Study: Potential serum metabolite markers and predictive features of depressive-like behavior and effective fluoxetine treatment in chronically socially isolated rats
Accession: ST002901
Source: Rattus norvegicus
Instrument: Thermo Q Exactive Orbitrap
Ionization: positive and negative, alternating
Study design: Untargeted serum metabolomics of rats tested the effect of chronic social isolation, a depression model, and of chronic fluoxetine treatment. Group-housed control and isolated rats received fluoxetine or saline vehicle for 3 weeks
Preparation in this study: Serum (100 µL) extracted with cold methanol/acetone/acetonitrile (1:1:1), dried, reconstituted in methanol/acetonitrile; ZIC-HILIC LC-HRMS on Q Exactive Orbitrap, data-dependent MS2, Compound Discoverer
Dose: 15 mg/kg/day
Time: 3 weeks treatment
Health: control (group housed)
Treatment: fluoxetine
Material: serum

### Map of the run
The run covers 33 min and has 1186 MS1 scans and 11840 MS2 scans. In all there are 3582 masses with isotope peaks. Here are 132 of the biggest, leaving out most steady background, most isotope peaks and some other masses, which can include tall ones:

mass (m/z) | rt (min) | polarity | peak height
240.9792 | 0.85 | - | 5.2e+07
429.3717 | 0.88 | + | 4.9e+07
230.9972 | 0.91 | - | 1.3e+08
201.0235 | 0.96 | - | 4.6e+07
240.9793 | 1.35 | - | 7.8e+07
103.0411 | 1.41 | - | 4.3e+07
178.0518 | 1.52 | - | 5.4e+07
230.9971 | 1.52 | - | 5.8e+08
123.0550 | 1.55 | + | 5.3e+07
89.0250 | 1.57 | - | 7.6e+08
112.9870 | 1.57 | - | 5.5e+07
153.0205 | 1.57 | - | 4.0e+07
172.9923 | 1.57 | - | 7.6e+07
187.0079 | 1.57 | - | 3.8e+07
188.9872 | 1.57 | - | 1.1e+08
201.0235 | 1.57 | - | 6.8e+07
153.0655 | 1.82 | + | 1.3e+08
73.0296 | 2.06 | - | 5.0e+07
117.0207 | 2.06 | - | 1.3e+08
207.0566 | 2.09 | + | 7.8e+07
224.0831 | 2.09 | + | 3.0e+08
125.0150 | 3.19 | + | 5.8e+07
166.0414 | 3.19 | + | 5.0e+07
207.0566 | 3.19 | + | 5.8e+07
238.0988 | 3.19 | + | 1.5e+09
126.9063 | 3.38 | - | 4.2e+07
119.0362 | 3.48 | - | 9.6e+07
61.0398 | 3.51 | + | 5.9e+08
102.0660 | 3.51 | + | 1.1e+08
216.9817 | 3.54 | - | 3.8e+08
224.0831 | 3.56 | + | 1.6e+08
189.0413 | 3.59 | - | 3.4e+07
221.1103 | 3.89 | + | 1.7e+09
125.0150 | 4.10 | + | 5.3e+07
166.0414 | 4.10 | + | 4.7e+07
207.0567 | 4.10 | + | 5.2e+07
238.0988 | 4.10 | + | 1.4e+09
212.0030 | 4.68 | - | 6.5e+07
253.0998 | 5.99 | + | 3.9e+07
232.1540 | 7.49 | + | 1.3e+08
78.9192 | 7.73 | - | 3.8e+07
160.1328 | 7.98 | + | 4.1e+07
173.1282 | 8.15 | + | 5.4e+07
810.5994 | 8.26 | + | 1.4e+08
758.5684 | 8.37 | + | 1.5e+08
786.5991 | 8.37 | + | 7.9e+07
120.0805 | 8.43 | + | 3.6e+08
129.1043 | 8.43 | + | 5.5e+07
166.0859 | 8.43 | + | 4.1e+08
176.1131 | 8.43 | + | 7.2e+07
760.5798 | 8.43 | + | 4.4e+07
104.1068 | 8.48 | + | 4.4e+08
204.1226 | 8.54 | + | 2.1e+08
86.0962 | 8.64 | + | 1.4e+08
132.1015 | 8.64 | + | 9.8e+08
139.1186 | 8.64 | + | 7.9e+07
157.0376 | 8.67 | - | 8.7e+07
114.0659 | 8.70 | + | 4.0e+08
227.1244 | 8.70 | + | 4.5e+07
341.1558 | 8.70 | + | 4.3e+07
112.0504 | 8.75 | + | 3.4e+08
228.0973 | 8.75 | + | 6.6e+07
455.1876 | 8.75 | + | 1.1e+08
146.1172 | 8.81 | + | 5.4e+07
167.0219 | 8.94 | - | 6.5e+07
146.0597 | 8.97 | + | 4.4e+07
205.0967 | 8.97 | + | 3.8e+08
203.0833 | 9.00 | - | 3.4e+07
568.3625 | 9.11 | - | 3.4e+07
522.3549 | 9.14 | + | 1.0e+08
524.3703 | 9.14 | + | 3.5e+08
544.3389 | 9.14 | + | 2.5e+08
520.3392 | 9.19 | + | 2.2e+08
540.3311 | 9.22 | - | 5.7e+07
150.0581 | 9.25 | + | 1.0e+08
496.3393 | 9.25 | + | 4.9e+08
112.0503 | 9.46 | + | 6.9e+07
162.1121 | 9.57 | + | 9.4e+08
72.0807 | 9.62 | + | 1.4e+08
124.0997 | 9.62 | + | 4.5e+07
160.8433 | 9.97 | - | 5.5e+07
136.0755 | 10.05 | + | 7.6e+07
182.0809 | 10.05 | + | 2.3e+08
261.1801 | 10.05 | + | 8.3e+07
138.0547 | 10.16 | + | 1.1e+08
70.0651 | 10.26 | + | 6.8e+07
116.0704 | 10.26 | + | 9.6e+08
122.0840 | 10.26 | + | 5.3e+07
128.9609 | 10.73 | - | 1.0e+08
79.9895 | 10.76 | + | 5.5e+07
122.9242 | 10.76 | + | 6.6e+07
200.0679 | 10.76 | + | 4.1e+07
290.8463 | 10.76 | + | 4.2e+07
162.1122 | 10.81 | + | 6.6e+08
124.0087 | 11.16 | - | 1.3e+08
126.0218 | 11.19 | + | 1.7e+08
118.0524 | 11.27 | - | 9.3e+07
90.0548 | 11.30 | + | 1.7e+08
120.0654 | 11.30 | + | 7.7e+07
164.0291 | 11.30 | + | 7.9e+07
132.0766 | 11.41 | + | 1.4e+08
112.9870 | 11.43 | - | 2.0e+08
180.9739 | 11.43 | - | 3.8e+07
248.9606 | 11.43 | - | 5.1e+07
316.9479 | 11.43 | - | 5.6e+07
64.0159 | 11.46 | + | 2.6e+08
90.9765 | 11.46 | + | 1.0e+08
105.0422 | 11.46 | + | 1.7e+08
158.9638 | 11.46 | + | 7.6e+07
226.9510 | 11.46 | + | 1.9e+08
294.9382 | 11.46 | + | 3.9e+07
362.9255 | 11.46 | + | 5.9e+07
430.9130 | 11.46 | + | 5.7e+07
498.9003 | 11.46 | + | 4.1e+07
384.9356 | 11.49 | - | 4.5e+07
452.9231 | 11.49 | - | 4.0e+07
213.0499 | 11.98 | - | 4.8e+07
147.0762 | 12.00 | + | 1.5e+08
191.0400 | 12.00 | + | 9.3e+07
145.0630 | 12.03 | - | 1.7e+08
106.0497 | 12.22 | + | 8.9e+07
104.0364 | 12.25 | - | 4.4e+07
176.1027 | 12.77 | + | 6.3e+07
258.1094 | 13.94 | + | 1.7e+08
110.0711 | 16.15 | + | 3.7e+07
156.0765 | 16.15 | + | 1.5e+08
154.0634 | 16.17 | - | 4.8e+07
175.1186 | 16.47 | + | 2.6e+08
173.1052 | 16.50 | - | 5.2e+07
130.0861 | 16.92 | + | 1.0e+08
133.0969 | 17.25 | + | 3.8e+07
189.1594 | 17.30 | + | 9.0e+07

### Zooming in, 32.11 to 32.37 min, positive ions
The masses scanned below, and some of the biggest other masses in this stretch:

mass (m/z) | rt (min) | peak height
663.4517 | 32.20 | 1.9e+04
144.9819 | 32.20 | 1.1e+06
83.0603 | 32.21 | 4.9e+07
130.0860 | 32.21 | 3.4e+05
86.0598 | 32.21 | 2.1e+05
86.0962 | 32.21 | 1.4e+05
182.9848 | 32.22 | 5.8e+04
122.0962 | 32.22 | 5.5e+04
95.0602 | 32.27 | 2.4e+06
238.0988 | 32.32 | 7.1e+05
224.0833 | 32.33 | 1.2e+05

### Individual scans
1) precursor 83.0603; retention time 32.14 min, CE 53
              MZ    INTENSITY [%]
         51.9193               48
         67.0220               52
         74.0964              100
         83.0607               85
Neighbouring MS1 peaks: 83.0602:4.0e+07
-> Ion formula probably C4H7N2+. Much of the strong signal is not assigned to this ion.

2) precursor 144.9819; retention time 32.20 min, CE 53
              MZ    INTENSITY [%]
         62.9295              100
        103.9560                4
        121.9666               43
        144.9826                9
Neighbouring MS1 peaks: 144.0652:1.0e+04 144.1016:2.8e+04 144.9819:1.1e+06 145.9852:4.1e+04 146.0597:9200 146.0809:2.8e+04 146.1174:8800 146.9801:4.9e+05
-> Reads as inorganic or metal-containing ion.

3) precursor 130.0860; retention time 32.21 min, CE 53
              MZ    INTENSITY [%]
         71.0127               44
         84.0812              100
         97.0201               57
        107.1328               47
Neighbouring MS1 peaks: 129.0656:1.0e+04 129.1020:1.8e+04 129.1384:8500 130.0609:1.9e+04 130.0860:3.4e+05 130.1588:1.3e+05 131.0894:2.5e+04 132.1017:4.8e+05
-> Ion C6H12NO2+, likely [M+H]+ of C6H11NO2; structure open. Likely class: Carboxylic acids and derivatives.
Assigned peaks:
- m/z 84.0812 C5H10N+ (loss of CH2O2)
- m/z 71.0127 C3H3O2+ (loss of C3H9N)
Possible structures for C6H11NO2 [M+H]+ (probability):
- Pipecolic acid, O=C(O)C1CCCCN1 (11%)
- cycloleucine, NC1(C(=O)O)CCCC1 (4%)
- not listed (85%)

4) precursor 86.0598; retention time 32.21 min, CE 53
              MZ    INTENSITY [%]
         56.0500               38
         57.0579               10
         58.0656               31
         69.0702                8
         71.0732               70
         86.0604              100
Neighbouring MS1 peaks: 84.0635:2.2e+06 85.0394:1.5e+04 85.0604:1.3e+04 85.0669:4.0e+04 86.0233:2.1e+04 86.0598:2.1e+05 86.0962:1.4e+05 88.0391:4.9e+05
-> Ion C4H8NO+, likely [M+H]+ of C4H7NO; structure open.
Assigned peaks:
- m/z 86.0604 C4H8NO+ (precursor)
- m/z 58.0656 C3H8N+ (loss of CO)
- m/z 56.0500 C3H6N+ (loss of CH2O)
Possible structures for C4H7NO [M+H]+ (probability):
- 2-Pyrrolidinone, OC1=NCCC1 (13%)
- 1-(aziridin-1-yl)ethanone, CC(=O)N1CC1 (4%)
- not listed (83%)

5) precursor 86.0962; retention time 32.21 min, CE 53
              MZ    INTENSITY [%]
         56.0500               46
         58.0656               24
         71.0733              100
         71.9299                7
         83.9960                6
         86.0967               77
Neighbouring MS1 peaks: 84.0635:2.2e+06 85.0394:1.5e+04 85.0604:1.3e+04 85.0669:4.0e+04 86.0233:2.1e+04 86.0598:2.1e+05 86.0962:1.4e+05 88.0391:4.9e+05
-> The ion is C5H12N+. Likely class: Organonitrogen compounds.
Assigned peaks:
- m/z 86.0967 C5H12N+ (precursor)
- m/z 58.0656 C3H8N+ (loss of C2H4)
- m/z 56.0500 C3H6N+ (loss of C2H6)

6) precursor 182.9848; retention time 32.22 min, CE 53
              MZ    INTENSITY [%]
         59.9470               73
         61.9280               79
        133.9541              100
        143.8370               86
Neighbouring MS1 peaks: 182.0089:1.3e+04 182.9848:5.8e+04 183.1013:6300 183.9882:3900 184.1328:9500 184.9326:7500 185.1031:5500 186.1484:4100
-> Reads as inorganic or metal-containing ion.

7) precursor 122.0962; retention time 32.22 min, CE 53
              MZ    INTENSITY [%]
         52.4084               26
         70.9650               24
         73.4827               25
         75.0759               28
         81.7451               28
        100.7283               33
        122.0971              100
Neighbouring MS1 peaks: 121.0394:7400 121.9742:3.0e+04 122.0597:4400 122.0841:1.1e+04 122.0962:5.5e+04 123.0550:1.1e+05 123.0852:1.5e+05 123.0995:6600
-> Ion formula probably C8H12N+. This scan alone may not settle the call. Much of the strong signal is not assigned to this ion.

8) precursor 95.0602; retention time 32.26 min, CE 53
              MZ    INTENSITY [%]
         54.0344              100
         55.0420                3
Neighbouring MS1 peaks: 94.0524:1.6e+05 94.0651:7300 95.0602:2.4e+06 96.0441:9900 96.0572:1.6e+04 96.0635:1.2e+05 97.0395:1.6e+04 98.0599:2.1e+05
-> The ion is C5H7N2+.
Assigned peaks:
- m/z 54.0344 C3H4N+ (loss of C2H3N)

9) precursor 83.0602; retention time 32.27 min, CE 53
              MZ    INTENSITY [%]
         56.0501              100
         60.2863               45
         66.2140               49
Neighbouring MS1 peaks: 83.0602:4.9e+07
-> Ion C4H7N2+, likely [M+H]+ of C4H6N2; structure open. This scan alone may not settle the call.
Assigned peaks:
- m/z 56.0501 C3H6N+ (loss of HCN)
Possible structures for C4H6N2 [M+H]+ (probability):
- Fomepizole, Cc1cn[nH]c1 (19%)
- 1-Methylimidazole, Cn1ccnc1 (5%)
- not listed (76%)

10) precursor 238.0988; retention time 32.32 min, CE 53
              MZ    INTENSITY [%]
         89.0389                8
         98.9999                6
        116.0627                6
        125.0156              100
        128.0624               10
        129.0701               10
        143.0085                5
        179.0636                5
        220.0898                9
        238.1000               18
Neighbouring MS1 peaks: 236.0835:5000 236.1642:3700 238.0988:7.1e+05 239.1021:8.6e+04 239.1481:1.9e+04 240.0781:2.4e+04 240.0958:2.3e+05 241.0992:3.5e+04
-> Formula C13H16ClNO, ion [M+H]+. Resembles Ketamine (CNC1(c2ccccc2Cl)CCCCC1=O) but not peak for peak; possibly an isomer. (Benzenoids > Benzene and substituted derivatives).
Assigned peaks:
- m/z 238.1000 C13H17ClNO+ (precursor)
- m/z 129.0701 C10H9+
- m/z 125.0156 C7H6Cl+
- m/z 98.9999 C5H4Cl+
- m/z 89.0389 C7H5+

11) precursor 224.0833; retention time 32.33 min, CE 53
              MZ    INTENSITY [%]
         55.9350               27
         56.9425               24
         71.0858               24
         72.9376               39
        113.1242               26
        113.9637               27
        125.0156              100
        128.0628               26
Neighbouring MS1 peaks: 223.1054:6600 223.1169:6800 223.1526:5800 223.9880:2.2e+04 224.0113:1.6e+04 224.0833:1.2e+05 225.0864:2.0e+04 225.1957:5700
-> The ion is C12H15ClNO+.
Assigned peaks:
- m/z 128.0628 C10H8+•
- m/z 125.0156 C7H6Cl+ (loss of C5H9NO)
- m/z 71.0858 C5H11+

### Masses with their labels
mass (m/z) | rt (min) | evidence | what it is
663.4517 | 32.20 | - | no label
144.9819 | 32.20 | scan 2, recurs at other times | probably an inorganic or metal-containing ion (perhaps background, or a peak's tail)
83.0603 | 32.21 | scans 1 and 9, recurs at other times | probably C4H6N2 [M+H]+ (perhaps background, or a peak's tail)
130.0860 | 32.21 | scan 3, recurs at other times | probably C6H11NO2 [M+H]+ (perhaps background, or a peak's tail)
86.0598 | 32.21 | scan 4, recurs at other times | probably C4H7NO [M+H]+ (perhaps background, or a peak's tail)
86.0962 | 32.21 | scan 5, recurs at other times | C5H12N+ (perhaps background, or a peak's tail)
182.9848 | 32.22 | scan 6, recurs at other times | probably an inorganic or metal-containing ion (perhaps background, or a peak's tail)
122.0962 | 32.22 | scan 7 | tentatively C8H12N+ (the spectrum may be mixed)
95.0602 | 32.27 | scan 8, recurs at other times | C5H7N2+ (perhaps background, or a peak's tail)
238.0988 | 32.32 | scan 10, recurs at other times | tentatively Ketamine or an isomer, C13H16ClNO [M+H]+ (perhaps background, or a peak's tail)
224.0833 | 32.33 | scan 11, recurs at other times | C12H15ClNO+ (perhaps background, or a peak's tail)